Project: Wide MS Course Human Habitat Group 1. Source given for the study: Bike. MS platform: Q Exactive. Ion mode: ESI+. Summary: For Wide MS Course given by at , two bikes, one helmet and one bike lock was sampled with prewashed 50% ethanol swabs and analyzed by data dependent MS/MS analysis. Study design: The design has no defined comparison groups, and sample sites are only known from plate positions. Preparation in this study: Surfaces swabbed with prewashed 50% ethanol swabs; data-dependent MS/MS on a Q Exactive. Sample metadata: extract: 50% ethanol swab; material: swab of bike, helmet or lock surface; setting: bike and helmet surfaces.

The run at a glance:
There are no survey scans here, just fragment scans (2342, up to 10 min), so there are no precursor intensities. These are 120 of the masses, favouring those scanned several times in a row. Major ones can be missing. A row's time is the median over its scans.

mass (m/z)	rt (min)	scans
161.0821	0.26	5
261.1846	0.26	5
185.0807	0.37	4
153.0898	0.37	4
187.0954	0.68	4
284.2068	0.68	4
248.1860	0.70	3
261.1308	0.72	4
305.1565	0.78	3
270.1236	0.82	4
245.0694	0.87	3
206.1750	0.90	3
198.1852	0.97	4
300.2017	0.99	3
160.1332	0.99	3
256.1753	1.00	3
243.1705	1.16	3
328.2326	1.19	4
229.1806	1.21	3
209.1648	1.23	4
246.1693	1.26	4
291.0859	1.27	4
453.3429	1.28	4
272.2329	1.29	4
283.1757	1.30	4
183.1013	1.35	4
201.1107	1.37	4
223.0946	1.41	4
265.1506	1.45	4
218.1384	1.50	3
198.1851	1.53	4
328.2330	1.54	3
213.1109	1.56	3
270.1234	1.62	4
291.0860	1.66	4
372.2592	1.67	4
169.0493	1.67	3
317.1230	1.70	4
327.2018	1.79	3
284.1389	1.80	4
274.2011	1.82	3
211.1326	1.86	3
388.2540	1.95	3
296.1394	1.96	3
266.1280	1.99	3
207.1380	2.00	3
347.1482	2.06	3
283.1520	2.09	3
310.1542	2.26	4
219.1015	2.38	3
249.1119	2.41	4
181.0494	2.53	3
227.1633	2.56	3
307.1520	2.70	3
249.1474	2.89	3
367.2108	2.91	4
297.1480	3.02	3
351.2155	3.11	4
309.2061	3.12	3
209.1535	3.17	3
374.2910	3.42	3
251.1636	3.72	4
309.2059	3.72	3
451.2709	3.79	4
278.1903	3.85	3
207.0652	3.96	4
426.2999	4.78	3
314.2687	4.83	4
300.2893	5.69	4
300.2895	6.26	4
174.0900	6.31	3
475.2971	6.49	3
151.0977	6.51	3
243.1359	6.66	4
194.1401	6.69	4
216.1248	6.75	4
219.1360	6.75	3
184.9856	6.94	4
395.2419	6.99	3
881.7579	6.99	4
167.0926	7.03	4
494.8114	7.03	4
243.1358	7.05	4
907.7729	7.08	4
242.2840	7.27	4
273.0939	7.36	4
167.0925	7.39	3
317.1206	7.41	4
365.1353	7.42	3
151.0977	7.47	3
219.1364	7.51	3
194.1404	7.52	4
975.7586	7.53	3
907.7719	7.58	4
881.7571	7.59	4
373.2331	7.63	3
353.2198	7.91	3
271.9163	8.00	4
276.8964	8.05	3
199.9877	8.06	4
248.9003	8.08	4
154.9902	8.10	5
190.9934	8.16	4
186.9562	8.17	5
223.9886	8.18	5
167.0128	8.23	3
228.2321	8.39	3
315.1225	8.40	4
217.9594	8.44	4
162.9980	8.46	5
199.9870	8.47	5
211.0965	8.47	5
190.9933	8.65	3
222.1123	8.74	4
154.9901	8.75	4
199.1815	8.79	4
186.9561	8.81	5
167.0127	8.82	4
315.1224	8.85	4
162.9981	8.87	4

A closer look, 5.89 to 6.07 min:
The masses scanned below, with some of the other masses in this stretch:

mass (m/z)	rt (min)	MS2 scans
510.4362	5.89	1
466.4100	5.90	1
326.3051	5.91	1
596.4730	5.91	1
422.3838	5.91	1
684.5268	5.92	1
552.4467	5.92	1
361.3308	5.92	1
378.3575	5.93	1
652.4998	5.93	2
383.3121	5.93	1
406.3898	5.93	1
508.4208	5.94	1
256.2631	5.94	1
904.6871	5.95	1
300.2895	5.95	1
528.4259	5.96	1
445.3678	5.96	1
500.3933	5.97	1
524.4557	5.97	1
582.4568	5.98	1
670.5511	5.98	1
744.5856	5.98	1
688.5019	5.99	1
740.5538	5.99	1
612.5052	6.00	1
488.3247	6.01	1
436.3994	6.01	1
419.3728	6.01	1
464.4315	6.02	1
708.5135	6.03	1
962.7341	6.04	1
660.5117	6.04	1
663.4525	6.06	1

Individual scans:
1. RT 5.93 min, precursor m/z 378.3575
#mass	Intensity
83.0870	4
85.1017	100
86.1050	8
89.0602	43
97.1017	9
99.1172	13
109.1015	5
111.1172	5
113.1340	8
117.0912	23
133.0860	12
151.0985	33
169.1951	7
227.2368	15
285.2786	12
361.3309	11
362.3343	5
[M+NH4]+ of C21H44O4; a weak lead is 1-[1-(1-dodecoxypropan-2-yloxy)propan-2-yloxy]propan-2-ol, CCCCCCCCCCCCOCC(C)OCC(C)OCC(C)O or something close to it. Class: Organooxygen compounds.
Peak assignments:
- 85.1017: C6H13+
- 97.1017: C7H13+
- 99.1172: C7H15+
- 109.1015: C8H13+
- 111.1172: C8H15+
- 117.0912: C6H13O2+
- 169.1951: C12H25+
- 285.2786: C18H37O2+
- 361.3309: C21H45O4+

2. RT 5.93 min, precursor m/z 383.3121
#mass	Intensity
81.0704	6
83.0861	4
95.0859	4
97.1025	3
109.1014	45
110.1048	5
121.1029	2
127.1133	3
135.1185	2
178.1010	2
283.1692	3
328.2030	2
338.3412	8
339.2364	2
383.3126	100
Appears at about the same time as scan 1, and the two masses fit one molecule, C21H44O4, as [M+NH4]+ there and [M+Na]+ here. That would make the ion C21H44NaO4+.
Peak assignments:
- 81.0704: C6H9+
- 83.0861: C6H11+
- 95.0859: C7H11+
- 109.1014: C8H13+
- 383.3126: C21H44NaO4+ precursor

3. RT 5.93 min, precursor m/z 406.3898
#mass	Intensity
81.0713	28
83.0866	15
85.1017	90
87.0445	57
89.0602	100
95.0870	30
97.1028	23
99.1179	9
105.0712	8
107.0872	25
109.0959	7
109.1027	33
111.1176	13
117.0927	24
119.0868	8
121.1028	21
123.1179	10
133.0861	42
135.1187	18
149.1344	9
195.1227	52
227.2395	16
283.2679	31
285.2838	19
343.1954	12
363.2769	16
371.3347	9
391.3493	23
Small ions: 133.0861 C6H13O3+, 111.1176 C8H15+, 89.0602 C4H9O2+, 87.0445 C4H7O2+, 85.1017 C6H13+. Possible markers: 133.0861 (polyethylene glycol unit), 89.0602 (polyethylene glycol unit).

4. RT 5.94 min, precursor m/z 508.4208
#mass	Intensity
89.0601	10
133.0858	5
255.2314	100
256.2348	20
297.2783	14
Best ion formula, uncertain: C27H58NO7+. Another ion of the same compound would help confirm this.
Peak assignments:
- 255.2314: C16H31O2+

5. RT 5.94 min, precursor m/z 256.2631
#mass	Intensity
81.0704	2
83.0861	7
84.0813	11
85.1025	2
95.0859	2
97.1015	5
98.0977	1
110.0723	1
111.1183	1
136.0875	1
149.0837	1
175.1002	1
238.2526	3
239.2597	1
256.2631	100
C16H34NO+; most likely C16H33NO as [M+H]+. No structure assigned.
Peak assignments:
- 81.0704: C6H9+
- 83.0861: C6H11+
- 84.0813: C5H10N+
- 95.0859: C7H11+
- 97.1015: C7H13+
- 238.2526: C16H32N+
- 256.2631: C16H34NO+ precursor

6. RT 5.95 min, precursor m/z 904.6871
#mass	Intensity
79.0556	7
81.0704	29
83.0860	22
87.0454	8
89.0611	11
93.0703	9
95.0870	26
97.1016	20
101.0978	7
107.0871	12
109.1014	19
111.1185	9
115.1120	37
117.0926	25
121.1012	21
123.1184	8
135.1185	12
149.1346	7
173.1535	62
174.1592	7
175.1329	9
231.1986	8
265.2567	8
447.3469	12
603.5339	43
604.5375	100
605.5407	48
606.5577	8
Small ions: 115.1120 C7H15O+, 109.1014 C8H13+, 97.1016 C7H13+, 93.0703 C7H9+, 83.0860 C6H11+, 81.0704 C6H9+.

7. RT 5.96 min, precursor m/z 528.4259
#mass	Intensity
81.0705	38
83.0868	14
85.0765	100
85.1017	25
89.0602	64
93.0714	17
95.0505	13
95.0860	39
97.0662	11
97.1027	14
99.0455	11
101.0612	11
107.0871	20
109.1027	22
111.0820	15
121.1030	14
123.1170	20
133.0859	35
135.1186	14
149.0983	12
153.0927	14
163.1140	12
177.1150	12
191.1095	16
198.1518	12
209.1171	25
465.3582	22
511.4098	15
Small ions: 133.0859 C6H13O3+, 123.1170 C9H15+, 95.0860 C7H11+, 89.0602 C4H9O2+, 85.1017 C6H13+, 85.0765 C4H9N2+, 81.0705 C6H9+. Possible markers: 133.0859 (polyethylene glycol unit), 89.0602 (polyethylene glycol unit).

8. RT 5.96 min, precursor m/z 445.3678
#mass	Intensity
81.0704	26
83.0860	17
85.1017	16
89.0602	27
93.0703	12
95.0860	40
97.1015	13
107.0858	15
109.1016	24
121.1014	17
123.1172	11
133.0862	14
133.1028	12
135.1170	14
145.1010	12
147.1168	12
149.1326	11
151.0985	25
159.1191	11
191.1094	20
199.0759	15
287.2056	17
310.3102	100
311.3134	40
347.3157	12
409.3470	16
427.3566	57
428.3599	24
The ion is C29H49O3+.
Peak assignments:
- 81.0704: C6H9+
- 83.0860: C6H11+
- 85.1017: C6H13+
- 93.0703: C7H9+
- 95.0860: C7H11+
- 97.1015: C7H13+
- 107.0858: C8H11+
- 109.1016: C8H13+
- 123.1172: C9H15+
- 135.1170: C10H15+
- 145.1010: C11H13+
- 147.1168: C11H15+
- 149.1326: C11H17+
- 409.3470: C29H45O+
- 427.3566: C29H47O2+

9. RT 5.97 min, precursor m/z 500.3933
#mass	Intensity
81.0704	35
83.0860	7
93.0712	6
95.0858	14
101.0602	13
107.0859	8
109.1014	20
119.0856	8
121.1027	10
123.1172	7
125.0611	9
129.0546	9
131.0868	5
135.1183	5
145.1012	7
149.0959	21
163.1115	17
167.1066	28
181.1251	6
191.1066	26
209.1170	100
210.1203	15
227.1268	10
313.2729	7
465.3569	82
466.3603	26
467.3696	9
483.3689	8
C28H54NO6+; most likely C28H50O6 as [M+NH4]+. No structure assigned.
Peak assignments:
- 81.0704: C6H9+
- 83.0860: C6H11+
- 95.0858: C7H11+
- 101.0602: C5H9O2+
- 107.0859: C8H11+
- 109.1014: C8H13+
- 119.0856: C9H11+
- 123.1172: C9H15+
- 129.0546: C6H9O3+
- 145.1012: C11H13+
- 149.0959: C10H13O+
- 163.1115: C11H15O+
- 167.1066: C10H15O2+
- 191.1066: C12H15O2+
- 209.1170: C12H17O3+
- 313.2729: C19H37O3+
- 465.3569: C28H49O5+
- 483.3689: C28H51O6+

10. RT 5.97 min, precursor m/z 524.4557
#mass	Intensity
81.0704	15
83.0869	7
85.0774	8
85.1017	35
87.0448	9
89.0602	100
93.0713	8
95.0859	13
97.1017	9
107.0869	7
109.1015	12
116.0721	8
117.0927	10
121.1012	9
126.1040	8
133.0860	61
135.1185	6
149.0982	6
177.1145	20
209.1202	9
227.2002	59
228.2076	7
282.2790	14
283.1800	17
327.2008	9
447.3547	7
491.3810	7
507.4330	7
Small ions: 133.0860 C6H13O3+, 109.1015 C8H13+, 97.1017 C7H13+, 95.0859 C7H11+, 89.0602 C4H9O2+, 87.0448 C4H7O2+, 85.1017 C6H13+, 81.0704 C6H9+. Possible markers: 133.0860 (polyethylene glycol unit), 89.0602 (polyethylene glycol unit).

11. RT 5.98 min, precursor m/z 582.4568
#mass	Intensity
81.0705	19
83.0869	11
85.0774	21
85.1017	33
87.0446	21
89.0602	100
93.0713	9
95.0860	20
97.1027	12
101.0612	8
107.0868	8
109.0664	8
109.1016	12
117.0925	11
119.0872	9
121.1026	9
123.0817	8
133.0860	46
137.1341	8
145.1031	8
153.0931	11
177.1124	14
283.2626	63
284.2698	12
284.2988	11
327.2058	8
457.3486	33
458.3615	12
The ion is C30H64NO9+.
Peak assignments:
- 81.0705: C6H9+
- 85.1017: C6H13+
- 87.0446: C4H7O2+
- 89.0602: C4H9O2+
- 95.0860: C7H11+
- 109.1016: C8H13+
- 133.0860: C6H13O3+
- 177.1124: C8H17O4+
- 283.2626: C18H35O2+
Possible structures for C30H60O9 [M+NH4]+ (probability):
- CCCCCCCCCCCCCCCC(=O)OCCOCCOCCOCCOCCOCCOCCO: 0.14
- other: 0.86

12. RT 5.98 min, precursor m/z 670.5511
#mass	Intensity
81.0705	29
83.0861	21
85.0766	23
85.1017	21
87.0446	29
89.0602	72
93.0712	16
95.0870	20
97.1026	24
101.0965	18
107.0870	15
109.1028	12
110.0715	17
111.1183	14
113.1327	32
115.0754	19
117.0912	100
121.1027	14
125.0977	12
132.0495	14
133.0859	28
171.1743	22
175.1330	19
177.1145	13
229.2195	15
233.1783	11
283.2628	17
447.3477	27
Small ions: 133.0859 C6H13O3+, 117.0912 C6H13O2+, 115.0754 C6H11O2+, 113.1327 C8H17+, 110.0715 C5H8N3+, 101.0965 C6H13O+, 89.0602 C4H9O2+, 87.0446 C4H7O2+, 85.1017 C6H13+, 85.0766 C4H9N2+, 83.0861 C6H11+, 81.0705 C6H9+. Possible markers: 133.0859 (polyethylene glycol unit), 110.0715 (histidine immonium), 89.0602 (polyethylene glycol unit).

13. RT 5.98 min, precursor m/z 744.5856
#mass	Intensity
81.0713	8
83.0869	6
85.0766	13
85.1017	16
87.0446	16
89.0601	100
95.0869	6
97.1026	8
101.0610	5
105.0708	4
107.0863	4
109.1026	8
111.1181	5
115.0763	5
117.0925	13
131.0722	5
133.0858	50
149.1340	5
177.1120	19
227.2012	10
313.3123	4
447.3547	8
[M+NH4]+ of C38H78O12; a weak lead is CCCCCCCCCCCCCCCCOCCOCCOCCOCCOCCOCCOCCOCCOCCOCCOCCO or something close to it. Class: Organooxygen compounds. A better scan would help confirm this.
Peak assignments:
- 85.1017: C6H13+
- 87.0446: C4H7O2+
- 89.0601: C4H9O2+
- 105.0708: C8H9+
- 107.0863: C8H11+
- 115.0763: C6H11O2+
- 133.0858: C6H13O3+
- 177.1120: C8H17O4+
- 227.2012: C14H27O2+
Possible structures for C38H78O12 [M+NH4]+ (probability):
- CCCCCCCCCCCCCCCCOCCOCCOCCOCCOCCOCCOCCOCCOCCOCCOCCO: 0.36
- other: 0.64

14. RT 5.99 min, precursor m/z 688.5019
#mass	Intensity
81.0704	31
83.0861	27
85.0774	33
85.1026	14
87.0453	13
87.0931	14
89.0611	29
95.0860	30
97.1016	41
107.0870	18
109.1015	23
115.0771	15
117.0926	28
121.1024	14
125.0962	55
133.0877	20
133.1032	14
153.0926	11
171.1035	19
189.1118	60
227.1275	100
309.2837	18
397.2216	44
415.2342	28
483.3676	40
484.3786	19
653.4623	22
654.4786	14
Best ion formula, uncertain: C37H70NO10+.
Peak assignments:
- 81.0704: C6H9+
- 83.0861: C6H11+
- 95.0860: C7H11+
- 97.1016: C7H13+
- 109.1015: C8H13+
- 125.0962: C8H13O+
- 171.1035: C12H13N+•
- 189.1118: C9H17O4+
- 227.1275: C12H19O4+
- 415.2342: C21H35O8+
- 483.3676: C28H51O6+
- 653.4623: C37H65O9+

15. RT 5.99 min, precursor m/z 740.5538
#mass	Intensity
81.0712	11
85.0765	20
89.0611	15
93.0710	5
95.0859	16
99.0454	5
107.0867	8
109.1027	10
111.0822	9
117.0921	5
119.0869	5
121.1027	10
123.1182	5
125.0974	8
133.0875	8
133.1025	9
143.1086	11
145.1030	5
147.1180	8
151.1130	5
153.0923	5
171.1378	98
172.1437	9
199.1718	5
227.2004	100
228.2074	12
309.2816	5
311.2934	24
Best ion formula, uncertain: C38H78NO12+. A better scan would help confirm this.
Peak assignments:
- 95.0859: C7H11+
- 117.0921: C6H13O2+
- 171.1378: C10H19O2+
- 227.2004: C14H27O2+
- 311.2934: C20H39O2+
Possible structures for C38H74O12 [M+NH4]+ (probability):
- CCCCCCCCC=CCCCCCCCC(=O)OCCOCCOCCOCCOCCOCCOCCOCCOCCOCCO (in silico): 0.12
- other: 0.88

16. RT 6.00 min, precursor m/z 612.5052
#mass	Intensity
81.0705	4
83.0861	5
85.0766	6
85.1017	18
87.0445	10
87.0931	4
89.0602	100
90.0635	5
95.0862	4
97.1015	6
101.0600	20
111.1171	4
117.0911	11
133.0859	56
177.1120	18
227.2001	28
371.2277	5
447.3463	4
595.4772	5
[M+NH4]+ of C32H66O9; a weak lead is CCCCCCCCCCCCCCCCOCCOCCOCCOCCOCCOCCOCCOCCO or something close to it.
Peak assignments:
- 81.0705: C6H9+
- 83.0861: C6H11+
- 85.1017: C6H13+
- 87.0445: C4H7O2+
- 95.0862: C7H11+
- 97.1015: C7H13+
- 101.0600: C5H9O2+
- 111.1171: C8H15+
- 117.0911: C6H13O2+
- 227.2001: C14H27O2+
- 371.2277: C16H35O9+
- 595.4772: C32H67O9+
Possible structures for C32H66O9 [M+NH4]+ (probability):
- CCCCCCCCCCCCCCCCOCCOCCOCCOCCOCCOCCOCCOCCO: 0.48
- other: 0.52

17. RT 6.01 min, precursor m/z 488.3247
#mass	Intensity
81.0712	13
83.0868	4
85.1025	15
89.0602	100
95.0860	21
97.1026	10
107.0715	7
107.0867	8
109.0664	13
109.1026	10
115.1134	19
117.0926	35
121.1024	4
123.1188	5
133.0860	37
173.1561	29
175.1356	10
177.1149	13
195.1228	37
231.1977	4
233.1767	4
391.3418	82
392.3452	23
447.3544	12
Best ion formula, uncertain: C22H50NO8S+. Another ion of the same compound would help confirm this.
Peak assignments:
- 89.0602: C4H9O2+
- 95.0860: C7H11+
- 133.0860: C6H13O3+
- 175.1356: C12H17N+•
- 177.1149: C11H15NO+•
- 195.1228: C8H19O5+
- 391.3418: C22H47O5+

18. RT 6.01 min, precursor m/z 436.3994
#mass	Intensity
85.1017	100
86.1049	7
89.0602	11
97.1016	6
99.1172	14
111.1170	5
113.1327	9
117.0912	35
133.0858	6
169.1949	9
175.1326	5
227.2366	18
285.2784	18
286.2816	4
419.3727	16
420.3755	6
[M+NH4]+ of C24H50O5; a weak lead is 2-[2-[2-(2-hexadecoxyethoxy)ethoxy]ethoxy]ethanol, CCCCCCCCCCCCCCCCOCCOCCOCCOCCO or something close to it.
Peak assignments:
- 85.1017: C6H13+
- 97.1016: C7H13+
- 99.1172: C7H15+
- 111.1170: C8H15+
- 113.1327: C8H17+
- 117.0912: C6H13O2+
- 169.1949: C12H25+
- 175.1326: C9H19O3+
- 227.2366: C15H31O+
- 419.3727: C24H51O5+
Possible structures for C24H50O5 [M+NH4]+ (probability):
- 2-[2-[2-(2-hexadecoxyethoxy)ethoxy]ethoxy]ethanol, CCCCCCCCCCCCCCCCOCCOCCOCCOCCO: 0.43
- CCCCCCCCCCCCOCC(C)OCC(C)OCC(C)OCC(C)O: 0.08
- CCCCCCCCCCCCCCCOCC(C)OCCOCCOCCO (in silico): 0.03
- other: 0.46

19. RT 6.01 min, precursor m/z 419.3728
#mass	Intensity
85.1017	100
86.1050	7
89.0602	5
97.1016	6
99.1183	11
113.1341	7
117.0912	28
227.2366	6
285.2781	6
Appears at about the same time as scan 18, and together they fit one molecule, C24H50O5, as [M+NH4]+ there and [M+H]+ here. Without that clue: [M+H]+ of C24H50O5; a weak lead is CCCCCCCCCCCCOCC(C)OCC(C)OCC(C)OCC(C)O or something close to it.
Peak assignments:
- 85.1017: C6H13+
- 97.1016: C7H13+
- 117.0912: C6H13O2+
- 227.2366: C15H31O+
- 285.2781: C18H37O2+

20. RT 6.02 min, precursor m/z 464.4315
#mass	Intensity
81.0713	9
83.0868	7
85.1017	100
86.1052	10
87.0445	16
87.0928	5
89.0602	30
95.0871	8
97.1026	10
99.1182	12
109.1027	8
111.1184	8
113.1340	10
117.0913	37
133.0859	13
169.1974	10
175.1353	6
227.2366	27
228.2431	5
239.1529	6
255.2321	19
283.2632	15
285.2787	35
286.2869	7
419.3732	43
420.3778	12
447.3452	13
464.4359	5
Mass differences fit C2H7N to 419.3732. Small ions: 133.0859 C6H13O3+, 117.0913 C6H13O2+, 89.0602 C4H9O2+, 87.0445 C4H7O2+, 85.1017 C6H13+. Possible markers: 89.0602 (polyethylene glycol unit).

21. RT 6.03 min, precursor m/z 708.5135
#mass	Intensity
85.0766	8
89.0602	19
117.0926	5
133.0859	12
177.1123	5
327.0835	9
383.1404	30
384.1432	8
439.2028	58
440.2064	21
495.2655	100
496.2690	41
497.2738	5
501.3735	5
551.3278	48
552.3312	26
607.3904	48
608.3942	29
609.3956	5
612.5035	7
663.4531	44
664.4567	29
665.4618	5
Small ions: 133.0859 C6H13O3+, 89.0602 C4H9O2+, 85.0766 C4H9N2+. Possible markers: 89.0602 (polyethylene glycol unit).

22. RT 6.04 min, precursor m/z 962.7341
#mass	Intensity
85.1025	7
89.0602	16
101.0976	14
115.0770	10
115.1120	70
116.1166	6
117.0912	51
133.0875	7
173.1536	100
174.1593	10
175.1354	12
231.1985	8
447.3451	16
Best ion formula, uncertain: C49H104NO16+.
Peak assignments:
- 89.0602: C4H9O2+
- 115.1120: C7H15O+
- 117.0912: C6H13O2+
- 173.1536: C10H21O2+
- 175.1354: C12H17N+•
Possible structures for C49H100O16 [M+NH4]+ (probability):
- CCCCOCC(C)OCC(C)OCC(C)OCC(C)OCC(C)OCC(C)OCC(C)OCC(C)OCC(C)OCC(C)OCC(C)OCC(C)OCC(C)OCC(C)OCC(C)O (in silico): 0.13
- other: 0.87

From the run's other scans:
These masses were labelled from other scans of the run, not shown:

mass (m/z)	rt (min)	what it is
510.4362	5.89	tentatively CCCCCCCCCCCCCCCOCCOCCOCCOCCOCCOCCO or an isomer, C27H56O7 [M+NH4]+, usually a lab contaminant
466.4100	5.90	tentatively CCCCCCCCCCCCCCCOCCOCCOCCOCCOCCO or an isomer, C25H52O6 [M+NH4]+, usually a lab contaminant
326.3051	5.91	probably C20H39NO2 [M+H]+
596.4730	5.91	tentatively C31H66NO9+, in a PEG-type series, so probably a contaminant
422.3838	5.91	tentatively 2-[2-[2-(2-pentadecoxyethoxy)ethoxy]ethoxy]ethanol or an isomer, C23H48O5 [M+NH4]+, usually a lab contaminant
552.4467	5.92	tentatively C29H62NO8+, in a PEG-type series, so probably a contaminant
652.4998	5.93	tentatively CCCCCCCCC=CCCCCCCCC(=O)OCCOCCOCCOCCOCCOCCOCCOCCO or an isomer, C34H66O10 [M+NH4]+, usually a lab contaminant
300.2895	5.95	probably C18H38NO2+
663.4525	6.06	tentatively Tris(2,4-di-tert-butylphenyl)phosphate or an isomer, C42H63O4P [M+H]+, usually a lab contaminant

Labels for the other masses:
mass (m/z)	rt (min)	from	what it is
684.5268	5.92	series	probably an ethoxylated polymer, one of a series 44.026 Da apart in neutral mass
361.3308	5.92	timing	probably [M+H]+ of the molecule that gives 378.3575 (C21H44O4), usually a lab contaminant
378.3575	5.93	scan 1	tentatively 1-[1-(1-dodecoxypropan-2-yloxy)propan-2-yloxy]propan-2-ol or an isomer, C21H44O4 [M+NH4]+, usually a lab contaminant
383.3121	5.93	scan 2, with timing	probably [M+Na]+ of the molecule that gives 378.3575 (C21H44O4), usually a lab contaminant
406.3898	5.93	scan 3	unlabelled
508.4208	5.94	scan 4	tentatively C27H58NO7+, in a PEG-type series, so probably a contaminant
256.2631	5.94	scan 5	probably C16H33NO [M+H]+
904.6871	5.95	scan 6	unlabelled
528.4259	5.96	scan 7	unlabelled
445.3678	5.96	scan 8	C29H49O3+
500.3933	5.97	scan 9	probably C28H50O6 [M+NH4]+
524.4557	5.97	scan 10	unlabelled
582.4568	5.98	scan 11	C30H64NO9+
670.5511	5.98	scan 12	unlabelled
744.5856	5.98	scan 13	tentatively CCCCCCCCCCCCCCCCOCCOCCOCCOCCOCCOCCOCCOCCOCCOCCOCCO or an isomer, C38H78O12 [M+NH4]+, usually a lab contaminant
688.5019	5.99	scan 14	tentatively C37H70NO10+
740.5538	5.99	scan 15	tentatively C38H78NO12+
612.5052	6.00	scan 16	tentatively CCCCCCCCCCCCCCCCOCCOCCOCCOCCOCCOCCOCCOCCO or an isomer, C32H66O9 [M+NH4]+, usually a lab contaminant
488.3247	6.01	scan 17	tentatively C22H50NO8S+
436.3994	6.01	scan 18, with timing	tentatively 2-[2-[2-(2-hexadecoxyethoxy)ethoxy]ethoxy]ethanol or an isomer, C24H50O5 [M+NH4]+, usually a lab contaminant, though it may just be [M+NH4]+ of the molecule that gives 419.3728 (tentatively CCCCCCCCCCCCOCC(C)OCC(C)OCC(C)OCC(C)O or an isomer), usually a lab contaminant
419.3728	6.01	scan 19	tentatively CCCCCCCCCCCCOCC(C)OCC(C)OCC(C)OCC(C)O or an isomer, C24H50O5 [M+H]+, usually a lab contaminant
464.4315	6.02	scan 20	unlabelled
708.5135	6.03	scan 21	unlabelled
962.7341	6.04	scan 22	tentatively C49H104NO16+
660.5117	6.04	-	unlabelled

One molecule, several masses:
- At 5.93 min, 3 masses probably come from one molecule, tentatively 1-[1-(1-dodecoxypropan-2-yloxy)propan-2-yloxy]propan-2-ol or an isomer (C21H44O4), usually a lab contaminant: 378.3575 [M+NH4]+, 361.3308 [M+H]+ and 383.3121 [M+Na]+.